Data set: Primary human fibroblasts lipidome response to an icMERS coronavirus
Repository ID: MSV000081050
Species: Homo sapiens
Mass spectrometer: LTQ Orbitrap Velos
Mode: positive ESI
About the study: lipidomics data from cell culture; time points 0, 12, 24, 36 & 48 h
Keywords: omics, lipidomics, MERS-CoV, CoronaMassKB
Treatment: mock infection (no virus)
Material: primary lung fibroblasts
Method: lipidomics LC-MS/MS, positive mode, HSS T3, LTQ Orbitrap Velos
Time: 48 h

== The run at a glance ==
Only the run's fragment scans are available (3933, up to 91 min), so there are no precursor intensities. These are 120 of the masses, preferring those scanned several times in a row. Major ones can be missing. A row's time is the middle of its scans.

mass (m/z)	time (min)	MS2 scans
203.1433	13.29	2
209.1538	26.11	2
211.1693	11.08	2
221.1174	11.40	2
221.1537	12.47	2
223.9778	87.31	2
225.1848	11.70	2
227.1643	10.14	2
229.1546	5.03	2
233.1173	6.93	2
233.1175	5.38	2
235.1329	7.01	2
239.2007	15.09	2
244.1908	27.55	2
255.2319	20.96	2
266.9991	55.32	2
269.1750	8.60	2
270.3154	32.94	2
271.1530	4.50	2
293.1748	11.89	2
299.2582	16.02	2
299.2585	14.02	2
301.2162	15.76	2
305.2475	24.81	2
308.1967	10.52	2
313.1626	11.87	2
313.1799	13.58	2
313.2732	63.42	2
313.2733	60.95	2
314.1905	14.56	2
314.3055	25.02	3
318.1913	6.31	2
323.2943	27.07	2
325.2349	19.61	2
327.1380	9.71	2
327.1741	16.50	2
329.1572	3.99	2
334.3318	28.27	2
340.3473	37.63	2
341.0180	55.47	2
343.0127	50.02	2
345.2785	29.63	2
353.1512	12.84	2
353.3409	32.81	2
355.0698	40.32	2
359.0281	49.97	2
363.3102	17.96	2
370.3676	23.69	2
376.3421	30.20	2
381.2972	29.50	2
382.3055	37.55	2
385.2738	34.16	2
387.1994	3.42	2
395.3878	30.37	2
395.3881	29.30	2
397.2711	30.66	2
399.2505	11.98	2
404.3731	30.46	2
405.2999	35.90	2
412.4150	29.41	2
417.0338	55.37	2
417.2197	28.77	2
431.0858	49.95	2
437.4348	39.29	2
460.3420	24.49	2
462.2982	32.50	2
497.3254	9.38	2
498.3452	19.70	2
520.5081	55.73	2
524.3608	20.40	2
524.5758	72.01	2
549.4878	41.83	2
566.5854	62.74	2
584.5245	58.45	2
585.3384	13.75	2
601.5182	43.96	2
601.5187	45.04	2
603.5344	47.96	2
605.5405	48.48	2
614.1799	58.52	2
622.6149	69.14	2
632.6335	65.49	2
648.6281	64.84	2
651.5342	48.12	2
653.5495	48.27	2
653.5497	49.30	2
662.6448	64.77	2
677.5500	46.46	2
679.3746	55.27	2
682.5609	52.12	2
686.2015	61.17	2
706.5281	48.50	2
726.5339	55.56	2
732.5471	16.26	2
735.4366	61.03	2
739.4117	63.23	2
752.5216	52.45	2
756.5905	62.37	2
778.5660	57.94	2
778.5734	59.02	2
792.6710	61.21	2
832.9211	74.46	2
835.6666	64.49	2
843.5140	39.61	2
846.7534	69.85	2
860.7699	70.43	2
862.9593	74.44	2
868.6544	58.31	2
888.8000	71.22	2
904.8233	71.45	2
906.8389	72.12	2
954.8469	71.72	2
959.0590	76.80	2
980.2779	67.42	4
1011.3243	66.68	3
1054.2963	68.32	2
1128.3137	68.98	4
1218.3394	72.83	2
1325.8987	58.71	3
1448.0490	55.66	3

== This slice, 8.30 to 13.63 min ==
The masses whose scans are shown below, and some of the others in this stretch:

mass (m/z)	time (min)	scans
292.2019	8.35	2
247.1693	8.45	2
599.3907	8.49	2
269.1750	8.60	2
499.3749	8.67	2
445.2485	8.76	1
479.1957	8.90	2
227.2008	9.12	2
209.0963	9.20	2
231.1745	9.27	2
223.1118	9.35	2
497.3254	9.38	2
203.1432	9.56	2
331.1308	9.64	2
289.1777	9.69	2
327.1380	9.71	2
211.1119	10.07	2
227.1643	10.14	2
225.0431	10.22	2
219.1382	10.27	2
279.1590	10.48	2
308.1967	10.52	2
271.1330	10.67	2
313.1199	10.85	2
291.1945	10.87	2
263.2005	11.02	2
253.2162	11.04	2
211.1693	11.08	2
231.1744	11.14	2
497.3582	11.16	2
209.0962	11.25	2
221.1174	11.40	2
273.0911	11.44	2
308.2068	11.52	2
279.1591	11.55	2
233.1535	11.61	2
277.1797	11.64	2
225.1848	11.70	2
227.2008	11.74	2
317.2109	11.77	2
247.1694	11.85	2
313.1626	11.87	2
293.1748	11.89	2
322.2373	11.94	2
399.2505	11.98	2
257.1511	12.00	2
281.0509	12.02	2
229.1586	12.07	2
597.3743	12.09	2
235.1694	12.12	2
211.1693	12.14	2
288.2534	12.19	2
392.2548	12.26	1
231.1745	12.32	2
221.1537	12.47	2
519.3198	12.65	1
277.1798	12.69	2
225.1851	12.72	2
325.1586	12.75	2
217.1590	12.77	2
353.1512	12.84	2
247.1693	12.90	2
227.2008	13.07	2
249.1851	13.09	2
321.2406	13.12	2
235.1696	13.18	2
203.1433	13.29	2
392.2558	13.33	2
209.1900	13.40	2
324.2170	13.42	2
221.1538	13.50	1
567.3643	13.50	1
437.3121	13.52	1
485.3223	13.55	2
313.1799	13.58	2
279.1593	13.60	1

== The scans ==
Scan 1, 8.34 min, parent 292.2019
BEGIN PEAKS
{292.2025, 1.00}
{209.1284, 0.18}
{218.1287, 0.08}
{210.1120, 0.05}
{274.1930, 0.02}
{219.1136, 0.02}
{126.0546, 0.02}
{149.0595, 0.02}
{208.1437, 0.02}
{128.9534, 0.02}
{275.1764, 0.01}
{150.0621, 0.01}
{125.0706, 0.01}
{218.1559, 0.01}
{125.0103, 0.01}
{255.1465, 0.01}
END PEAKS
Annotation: Assigned product ions: 218.1287 C12H16N3O+, 209.1284 C11H17N2O2+. Ion C16H26N3O2+, likely [M+H]+ of C16H25N3O2; structure open. Estimated probability 0.93.

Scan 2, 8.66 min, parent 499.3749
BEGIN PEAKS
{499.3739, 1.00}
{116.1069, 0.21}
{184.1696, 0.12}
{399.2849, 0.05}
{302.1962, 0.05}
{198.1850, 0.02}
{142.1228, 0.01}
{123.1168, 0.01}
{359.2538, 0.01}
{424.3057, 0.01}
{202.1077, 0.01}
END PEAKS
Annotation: Assigned ions: 399.2849 C21H39N2O5+, 302.1962 C15H28NO5+, 198.1850 C12H24NO+, 184.1696 C11H22NO+, 142.1228 C8H16NO+, 116.1069 C6H14NO+. Ion C27H51N2O6+, likely [M+H]+ of C27H50N2O6; structure open. Estimated probability 0.94.

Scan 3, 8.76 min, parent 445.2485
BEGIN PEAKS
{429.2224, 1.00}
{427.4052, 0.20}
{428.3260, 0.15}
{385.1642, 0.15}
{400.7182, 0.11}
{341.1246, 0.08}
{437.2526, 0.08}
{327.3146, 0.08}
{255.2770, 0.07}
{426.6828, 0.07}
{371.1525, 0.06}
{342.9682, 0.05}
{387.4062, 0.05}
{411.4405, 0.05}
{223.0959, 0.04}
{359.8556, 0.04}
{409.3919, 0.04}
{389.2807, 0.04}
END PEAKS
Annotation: Ion formula probably C28H33N2O3+. Much of the strong signal is not assigned to this ion.

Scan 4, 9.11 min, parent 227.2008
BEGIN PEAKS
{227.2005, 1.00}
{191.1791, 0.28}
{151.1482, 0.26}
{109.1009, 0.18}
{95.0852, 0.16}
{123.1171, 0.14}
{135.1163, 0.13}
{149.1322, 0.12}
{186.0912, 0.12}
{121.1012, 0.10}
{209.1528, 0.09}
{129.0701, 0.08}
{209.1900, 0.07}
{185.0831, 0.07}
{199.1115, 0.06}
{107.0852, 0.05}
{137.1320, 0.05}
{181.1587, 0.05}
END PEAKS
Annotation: Peaks explained: 191.1791 C14H23+, 151.1482 C11H19+, 109.1009 C8H13+, 95.0852 C7H11+. Ion C14H27O2+, likely [M+H]+ of C14H26O2; structure open. Estimated probability 0.95.

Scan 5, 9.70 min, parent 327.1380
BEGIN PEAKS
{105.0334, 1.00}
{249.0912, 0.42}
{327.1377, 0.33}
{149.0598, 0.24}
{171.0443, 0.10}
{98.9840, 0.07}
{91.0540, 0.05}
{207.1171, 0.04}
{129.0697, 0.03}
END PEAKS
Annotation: Fragments: 249.0912 C17H13O2+, 105.0334 C7H5O+. Ion C23H19O2+, likely [M+H]+ of C23H18O2; structure open. Estimated probability 0.82.

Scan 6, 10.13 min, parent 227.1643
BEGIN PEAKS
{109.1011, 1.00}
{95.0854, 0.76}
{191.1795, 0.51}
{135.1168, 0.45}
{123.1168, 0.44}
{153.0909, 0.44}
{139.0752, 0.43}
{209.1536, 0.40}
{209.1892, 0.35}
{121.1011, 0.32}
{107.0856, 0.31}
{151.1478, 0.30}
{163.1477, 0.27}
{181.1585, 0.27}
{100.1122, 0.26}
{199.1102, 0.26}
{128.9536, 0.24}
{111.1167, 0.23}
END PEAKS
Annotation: Peaks explained: 109.1011 C8H13+, 95.0854 C7H11+. Ion C13H23O3+, likely [M+H]+ of C13H22O3; structure open. Estimated probability 0.94.

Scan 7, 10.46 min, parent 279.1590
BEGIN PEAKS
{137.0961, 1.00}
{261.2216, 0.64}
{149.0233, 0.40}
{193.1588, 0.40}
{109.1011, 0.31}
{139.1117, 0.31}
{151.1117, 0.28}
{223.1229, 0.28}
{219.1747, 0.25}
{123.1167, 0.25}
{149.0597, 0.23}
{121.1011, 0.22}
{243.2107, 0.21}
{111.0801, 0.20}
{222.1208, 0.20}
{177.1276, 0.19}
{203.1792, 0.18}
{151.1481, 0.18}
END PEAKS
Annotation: Fragment formulas: 193.1588 C13H21O+, 149.0233 C8H5O3+, 137.0961 C9H13O+, 109.1011 C8H13+. Ion C16H23O4+, likely [M+H]+ of C16H22O4; structure open. Estimated probability 0.92. Class: Benzene and substituted derivatives.
Chance of each structure for C16H22O4 [M+H]+:
  Dibutyl phthalate, CCCCOC(=O)c1ccccc1C(=O)OCCCC: 19%
  Diisobutyl phthalate, CC(C)COC(=O)c1ccccc1C(=O)OCC(C)C: 12%
  not listed: 69%

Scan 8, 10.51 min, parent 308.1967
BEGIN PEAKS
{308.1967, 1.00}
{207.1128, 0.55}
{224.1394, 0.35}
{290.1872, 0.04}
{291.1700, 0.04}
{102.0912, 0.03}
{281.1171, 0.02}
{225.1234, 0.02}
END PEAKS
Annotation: Assigned ions: 291.1700 C16H23N2O3+, 290.1872 C16H24N3O2+, 224.1394 C11H18N3O2+, 207.1128 C11H15N2O2+, 102.0912 C5H12NO+. Ion C16H26N3O3+, likely [M+H]+ of C16H25N3O3; structure open. Estimated probability 0.98.

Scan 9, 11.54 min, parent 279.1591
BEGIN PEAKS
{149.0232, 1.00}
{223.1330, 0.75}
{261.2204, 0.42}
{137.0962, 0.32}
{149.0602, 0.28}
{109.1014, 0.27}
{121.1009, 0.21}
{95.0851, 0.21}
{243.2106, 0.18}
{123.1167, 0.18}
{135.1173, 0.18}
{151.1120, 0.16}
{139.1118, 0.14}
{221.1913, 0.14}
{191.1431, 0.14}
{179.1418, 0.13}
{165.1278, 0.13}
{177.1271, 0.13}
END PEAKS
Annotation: Assigned ions: 223.1330 C13H19O3+, 149.0232 C8H5O3+, 137.0962 C9H13O+. Ion C16H23O4+, likely [M+H]+ of C16H22O4; structure open. Estimated probability 0.96. Class: Benzene and substituted derivatives.
Chance of each structure for C16H22O4 [M+H]+:
  Dibutyl phthalate, CCCCOC(=O)c1ccccc1C(=O)OCCCC: 19%
  Diisobutyl phthalate, CC(C)COC(=O)c1ccccc1C(=O)OCC(C)C: 12%
  not listed: 69%

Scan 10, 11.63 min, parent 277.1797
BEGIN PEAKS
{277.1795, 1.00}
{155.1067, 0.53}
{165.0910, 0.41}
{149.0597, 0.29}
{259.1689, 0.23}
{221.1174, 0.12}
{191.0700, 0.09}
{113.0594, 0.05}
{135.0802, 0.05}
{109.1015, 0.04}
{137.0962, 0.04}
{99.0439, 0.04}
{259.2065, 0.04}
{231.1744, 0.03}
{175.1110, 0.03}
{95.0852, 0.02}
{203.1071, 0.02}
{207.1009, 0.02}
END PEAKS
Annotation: Assigned ions: 259.1689 C17H23O2+, 221.1174 C13H17O3+, 191.0700 C11H11O3+, 165.0910 C10H13O2+, 155.1067 C9H15O2+, 149.0597 C9H9O2+. The ion is C17H25O3+. Estimated probability 0.98.

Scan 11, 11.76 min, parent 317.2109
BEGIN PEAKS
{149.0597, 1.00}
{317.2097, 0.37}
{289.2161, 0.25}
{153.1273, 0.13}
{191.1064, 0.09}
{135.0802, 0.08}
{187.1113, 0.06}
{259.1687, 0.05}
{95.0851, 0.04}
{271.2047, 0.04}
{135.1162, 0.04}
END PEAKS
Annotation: Fragments: 289.2161 C19H29O2+, 191.1064 C12H15O2+, 153.1273 C10H17O+, 149.0597 C9H9O2+. The ion is C20H29O3+. Estimated probability 0.99.

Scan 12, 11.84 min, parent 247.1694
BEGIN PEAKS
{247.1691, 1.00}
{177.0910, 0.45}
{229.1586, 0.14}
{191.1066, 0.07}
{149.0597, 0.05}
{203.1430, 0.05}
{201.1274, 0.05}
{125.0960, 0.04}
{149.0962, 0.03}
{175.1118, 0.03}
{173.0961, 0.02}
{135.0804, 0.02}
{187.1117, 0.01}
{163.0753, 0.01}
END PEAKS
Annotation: Fragments: 229.1586 C16H21O+, 203.1430 C14H19O+, 201.1274 C14H17O+, 191.1066 C12H15O2+, 177.0910 C11H13O2+, 149.0597 C9H9O2+. The ion is C16H23O2+. Estimated probability 1.00.

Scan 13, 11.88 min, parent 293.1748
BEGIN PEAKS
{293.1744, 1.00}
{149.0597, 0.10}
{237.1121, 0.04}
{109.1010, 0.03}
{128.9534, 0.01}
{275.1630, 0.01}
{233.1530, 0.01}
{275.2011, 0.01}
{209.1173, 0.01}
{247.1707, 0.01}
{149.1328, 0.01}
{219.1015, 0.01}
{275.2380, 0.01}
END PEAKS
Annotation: Assigned ions: 275.1630 C17H23O3+, 237.1121 C13H17O4+, 149.0597 C9H9O2+, 109.1010 C8H13+. The ion is C17H25O4+. Estimated probability 0.99.

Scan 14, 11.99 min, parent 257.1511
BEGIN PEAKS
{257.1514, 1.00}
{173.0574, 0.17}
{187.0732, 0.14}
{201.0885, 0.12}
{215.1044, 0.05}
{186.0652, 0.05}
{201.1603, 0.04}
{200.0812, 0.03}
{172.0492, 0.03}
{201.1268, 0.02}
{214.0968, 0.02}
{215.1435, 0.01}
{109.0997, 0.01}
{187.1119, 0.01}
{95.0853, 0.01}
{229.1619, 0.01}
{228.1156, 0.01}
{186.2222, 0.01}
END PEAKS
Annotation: Ion C15H22NaO2+, likely [M+Na]+ of C15H22O2; structure open. Another ion of the same compound would help confirm this. Estimated probability 0.91.

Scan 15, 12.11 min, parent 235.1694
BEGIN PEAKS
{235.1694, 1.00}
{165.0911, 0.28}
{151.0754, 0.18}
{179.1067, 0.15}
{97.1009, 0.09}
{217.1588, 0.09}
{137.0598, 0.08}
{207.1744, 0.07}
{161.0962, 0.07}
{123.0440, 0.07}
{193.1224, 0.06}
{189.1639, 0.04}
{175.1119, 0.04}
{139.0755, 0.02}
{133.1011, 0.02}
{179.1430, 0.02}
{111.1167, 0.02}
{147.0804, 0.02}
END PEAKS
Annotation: Peaks explained: 165.0911 C10H13O2+, 151.0754 C9H11O2+. Ion C15H23O2+, likely [M+H]+ of C15H22O2; structure open. Estimated probability 0.94.

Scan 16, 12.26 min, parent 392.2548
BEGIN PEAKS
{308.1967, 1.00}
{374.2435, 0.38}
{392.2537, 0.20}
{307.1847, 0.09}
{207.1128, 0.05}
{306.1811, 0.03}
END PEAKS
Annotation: Ion C21H34N3O4+, likely [M+H]+ of C21H33N3O4; structure open. Estimated probability 0.99. Class: Benzene and substituted derivatives.
Chance of each structure for C21H33N3O4 [M+H]+:
  CC(C)(C)C(=O)Nc1cc(NC(=O)C(C)(C)C)c(O)c(NC(=O)C(C)(C)C)c1 (in silico): 4%
  CC(C)CC(=O)Nc1cc(NC(=O)CC(C)C)c(O)c(NC(=O)CC(C)C)c1 (in silico): 4%
  CCCCC(=O)Nc1cc(NC(=O)CCCC)c(O)c(NC(=O)CCCC)c1 (in silico): 3%
  not listed: 89%

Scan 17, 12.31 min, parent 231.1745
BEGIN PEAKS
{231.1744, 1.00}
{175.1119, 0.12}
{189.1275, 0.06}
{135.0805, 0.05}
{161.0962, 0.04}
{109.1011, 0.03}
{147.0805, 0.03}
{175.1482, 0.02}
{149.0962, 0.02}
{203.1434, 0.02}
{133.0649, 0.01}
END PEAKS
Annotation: Peaks explained: 189.1275 C13H17O+, 175.1119 C12H15O+, 161.0962 C11H13O+, 147.0805 C10H11O+, 135.0805 C9H11O+, 109.1011 C8H13+. The ion is C16H23O+. Estimated probability 0.99.

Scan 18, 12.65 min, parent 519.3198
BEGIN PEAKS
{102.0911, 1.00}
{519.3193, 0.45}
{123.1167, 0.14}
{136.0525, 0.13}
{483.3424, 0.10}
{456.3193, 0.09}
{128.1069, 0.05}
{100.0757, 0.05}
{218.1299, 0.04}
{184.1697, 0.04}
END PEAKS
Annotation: Tentative formulas, best first: C25H48N2O7P+ 0.28. By mass alone: 128.1069 C7H14NO+, 123.1167 C9H15+, 102.0911 C5H12NO+.

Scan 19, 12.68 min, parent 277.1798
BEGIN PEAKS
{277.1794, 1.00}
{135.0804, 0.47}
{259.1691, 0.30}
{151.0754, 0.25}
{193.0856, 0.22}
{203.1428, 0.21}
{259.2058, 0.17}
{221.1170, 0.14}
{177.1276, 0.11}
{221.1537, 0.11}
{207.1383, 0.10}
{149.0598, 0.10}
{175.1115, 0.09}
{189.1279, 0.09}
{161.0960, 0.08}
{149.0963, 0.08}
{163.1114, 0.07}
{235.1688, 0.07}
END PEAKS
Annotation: Fragments: 259.1691 C17H23O2+, 221.1170 C13H17O3+, 203.1428 C14H19O+, 193.0856 C11H13O3+, 151.0754 C9H11O2+, 135.0804 C9H11O+. The ion is C17H25O3+. Estimated probability 0.99.

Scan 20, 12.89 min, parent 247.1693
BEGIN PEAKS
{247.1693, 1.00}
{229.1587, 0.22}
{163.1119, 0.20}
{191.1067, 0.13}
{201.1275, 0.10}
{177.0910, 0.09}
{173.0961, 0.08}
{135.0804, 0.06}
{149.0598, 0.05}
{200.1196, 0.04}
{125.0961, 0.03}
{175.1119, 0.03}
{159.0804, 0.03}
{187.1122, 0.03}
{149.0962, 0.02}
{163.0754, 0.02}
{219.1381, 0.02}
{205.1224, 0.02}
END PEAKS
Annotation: Assigned product ions: 229.1587 C16H21O+, 163.1119 C11H15O+. Ion C16H23O2+, likely [M+H]+ of C16H22O2; structure open. Estimated probability 0.94.

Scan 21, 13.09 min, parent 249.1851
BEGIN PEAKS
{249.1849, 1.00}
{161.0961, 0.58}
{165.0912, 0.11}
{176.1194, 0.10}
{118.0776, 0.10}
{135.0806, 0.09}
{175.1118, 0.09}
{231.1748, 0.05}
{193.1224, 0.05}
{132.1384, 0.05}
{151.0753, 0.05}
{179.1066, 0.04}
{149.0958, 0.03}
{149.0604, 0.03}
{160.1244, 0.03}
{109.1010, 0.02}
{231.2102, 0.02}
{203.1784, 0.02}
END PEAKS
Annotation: Fragment formulas: 231.1748 C16H23O+, 193.1224 C12H17O2+, 175.1118 C12H15O+, 165.0912 C10H13O2+, 161.0961 C11H13O+, 135.0806 C9H11O+. The ion is C16H25O2+. Estimated probability 1.00.

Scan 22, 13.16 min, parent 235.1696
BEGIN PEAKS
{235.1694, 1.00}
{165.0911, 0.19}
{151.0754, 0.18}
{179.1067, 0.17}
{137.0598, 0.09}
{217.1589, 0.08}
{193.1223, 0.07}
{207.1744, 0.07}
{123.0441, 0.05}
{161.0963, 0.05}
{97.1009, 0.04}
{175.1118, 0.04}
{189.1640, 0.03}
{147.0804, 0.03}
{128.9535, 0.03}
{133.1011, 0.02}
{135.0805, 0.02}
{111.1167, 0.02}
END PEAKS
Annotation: Peaks explained: 165.0911 C10H13O2+, 151.0754 C9H11O2+. The ion is C15H23O2+. Estimated probability 1.00.

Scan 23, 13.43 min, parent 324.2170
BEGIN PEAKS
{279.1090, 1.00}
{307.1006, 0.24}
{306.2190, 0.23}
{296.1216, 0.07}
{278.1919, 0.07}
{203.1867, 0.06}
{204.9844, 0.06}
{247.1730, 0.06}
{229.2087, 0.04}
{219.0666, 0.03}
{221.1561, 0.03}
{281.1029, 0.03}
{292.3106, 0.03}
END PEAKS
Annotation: Ion formula probably C18H30NO4+. This scan alone may not settle the call. Much of the strong signal is not assigned to this ion.

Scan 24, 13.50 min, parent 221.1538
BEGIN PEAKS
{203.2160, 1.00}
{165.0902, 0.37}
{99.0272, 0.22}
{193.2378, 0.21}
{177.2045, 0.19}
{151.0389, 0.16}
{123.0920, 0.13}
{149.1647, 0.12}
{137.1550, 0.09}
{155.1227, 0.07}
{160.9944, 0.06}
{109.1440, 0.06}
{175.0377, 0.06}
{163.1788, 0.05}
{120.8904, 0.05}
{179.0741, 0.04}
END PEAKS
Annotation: The ion is C14H21O2+. This scan alone may not settle the call. Much of the strong signal is not assigned to this ion.

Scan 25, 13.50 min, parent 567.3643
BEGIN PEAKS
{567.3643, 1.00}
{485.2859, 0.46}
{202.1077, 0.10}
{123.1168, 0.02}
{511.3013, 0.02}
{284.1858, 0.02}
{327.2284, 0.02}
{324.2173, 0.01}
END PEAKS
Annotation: Assigned ions: 485.2859 C24H41N2O8+, 202.1077 C9H16NO4+, 123.1168 C9H15+. Ion C30H51N2O8+, likely [M+H]+ of C30H50N2O8; structure open. Estimated probability 0.74.

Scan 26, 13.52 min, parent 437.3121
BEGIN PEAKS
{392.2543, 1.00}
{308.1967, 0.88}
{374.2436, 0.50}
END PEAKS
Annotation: Assigned product ions: 392.2543 C21H34N3O4+, 308.1967 C16H26N3O3+. Ion formula probably C23H41N4O4+. Estimated probability 0.54.

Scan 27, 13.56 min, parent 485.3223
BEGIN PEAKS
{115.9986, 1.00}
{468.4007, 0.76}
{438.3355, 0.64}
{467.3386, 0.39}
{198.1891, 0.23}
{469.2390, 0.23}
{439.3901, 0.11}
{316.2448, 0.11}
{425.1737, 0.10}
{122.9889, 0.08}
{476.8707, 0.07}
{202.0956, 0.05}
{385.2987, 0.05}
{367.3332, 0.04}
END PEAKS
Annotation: Ion formula probably C25H45N2O7+. This scan alone may not settle the call. Much of the strong signal is not assigned to this ion.

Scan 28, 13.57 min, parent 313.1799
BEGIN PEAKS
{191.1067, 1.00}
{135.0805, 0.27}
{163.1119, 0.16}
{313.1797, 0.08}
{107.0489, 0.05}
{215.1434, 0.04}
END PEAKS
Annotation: Assigned product ions: 191.1067 C12H15O2+, 163.1119 C11H15O+, 135.0805 C9H11O+. The ion is C20H25O3+. Estimated probability 1.00.

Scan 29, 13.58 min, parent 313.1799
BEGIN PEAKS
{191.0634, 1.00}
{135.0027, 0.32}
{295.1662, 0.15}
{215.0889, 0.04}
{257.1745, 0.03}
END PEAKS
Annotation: The ion is C20H25O3+. This scan alone may not settle the call. Much of the strong signal is not assigned to this ion.

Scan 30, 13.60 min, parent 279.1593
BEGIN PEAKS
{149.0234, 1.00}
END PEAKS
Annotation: Tentatively Dibutyl phthalate, CCCCOC(=O)c1ccccc1C(=O)OCCCC or a related isomer (C16H22O4, [M+H]+). Estimated probability 0.52. Class: Benzene and substituted derivatives.

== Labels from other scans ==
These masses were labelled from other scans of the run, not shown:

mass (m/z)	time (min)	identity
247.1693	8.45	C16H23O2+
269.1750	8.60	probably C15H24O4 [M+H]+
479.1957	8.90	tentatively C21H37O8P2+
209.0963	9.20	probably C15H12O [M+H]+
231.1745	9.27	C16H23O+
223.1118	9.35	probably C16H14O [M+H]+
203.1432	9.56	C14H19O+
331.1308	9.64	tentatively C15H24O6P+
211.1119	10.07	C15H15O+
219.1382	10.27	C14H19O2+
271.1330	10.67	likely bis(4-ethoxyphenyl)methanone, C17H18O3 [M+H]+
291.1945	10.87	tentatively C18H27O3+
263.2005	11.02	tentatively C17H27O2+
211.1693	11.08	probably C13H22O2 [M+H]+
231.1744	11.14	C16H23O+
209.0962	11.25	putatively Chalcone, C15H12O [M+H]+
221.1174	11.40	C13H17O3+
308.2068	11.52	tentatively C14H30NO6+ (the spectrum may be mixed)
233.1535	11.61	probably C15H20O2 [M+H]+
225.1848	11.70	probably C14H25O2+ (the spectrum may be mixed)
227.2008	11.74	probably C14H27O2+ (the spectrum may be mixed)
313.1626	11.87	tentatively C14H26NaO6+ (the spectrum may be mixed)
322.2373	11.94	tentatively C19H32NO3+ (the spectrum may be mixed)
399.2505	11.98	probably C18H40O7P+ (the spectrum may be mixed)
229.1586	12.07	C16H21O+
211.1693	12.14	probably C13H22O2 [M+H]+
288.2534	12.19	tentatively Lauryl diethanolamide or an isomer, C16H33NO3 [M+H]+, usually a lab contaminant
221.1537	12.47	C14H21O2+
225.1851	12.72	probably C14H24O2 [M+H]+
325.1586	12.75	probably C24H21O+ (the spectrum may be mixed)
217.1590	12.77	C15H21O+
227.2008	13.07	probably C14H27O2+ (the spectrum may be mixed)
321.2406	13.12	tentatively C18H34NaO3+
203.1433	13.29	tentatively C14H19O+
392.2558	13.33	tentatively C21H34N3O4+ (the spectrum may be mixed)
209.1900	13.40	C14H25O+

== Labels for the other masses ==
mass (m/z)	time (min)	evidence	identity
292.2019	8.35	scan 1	probably C16H25N3O2 [M+H]+
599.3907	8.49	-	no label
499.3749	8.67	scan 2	probably C27H50N2O6 [M+H]+
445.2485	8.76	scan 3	tentatively C28H33N2O3+ (the spectrum may be mixed)
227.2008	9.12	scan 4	probably C14H26O2 [M+H]+
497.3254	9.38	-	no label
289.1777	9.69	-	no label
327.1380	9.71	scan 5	probably C23H18O2 [M+H]+
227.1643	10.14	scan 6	probably C13H22O3 [M+H]+
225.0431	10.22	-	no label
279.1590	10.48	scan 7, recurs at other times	probably C16H22O4 [M+H]+ (perhaps background, or a peak's tail)
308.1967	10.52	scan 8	probably C16H25N3O3 [M+H]+
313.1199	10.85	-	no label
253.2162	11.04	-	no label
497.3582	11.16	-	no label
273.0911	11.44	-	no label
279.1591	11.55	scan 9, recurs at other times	probably C16H22O4 [M+H]+ (perhaps background, or a peak's tail)
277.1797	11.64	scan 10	C17H25O3+
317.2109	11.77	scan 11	C20H29O3+
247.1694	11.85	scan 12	C16H23O2+
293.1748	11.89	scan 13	C17H25O4+
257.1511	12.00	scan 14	probably C15H22O2 [M+Na]+
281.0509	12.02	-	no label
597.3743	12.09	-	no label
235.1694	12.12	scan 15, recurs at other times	probably C15H22O2 [M+H]+ (perhaps background, or a peak's tail)
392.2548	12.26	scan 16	probably C21H33N3O4 [M+H]+
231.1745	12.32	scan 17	C16H23O+
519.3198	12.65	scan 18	no label
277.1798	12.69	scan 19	C17H25O3+
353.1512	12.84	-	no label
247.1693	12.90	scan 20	probably C16H22O2 [M+H]+
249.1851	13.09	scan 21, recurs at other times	C16H25O2+ (perhaps background, or a peak's tail)
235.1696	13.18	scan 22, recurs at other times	C15H23O2+ (perhaps background, or a peak's tail)
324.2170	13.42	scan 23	tentatively C18H30NO4+ (the spectrum may be mixed)
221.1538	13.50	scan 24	probably C14H21O2+ (the spectrum may be mixed)
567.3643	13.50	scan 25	probably C30H50N2O8 [M+H]+
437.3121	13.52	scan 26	tentatively C23H41N4O4+
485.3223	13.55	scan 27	tentatively C25H45N2O7+ (the spectrum may be mixed)
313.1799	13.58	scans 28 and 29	C20H25O3+
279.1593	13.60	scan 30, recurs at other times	tentatively Dibutyl phthalate or an isomer, C16H22O4 [M+H]+, usually a lab contaminant (perhaps background, or a peak's tail)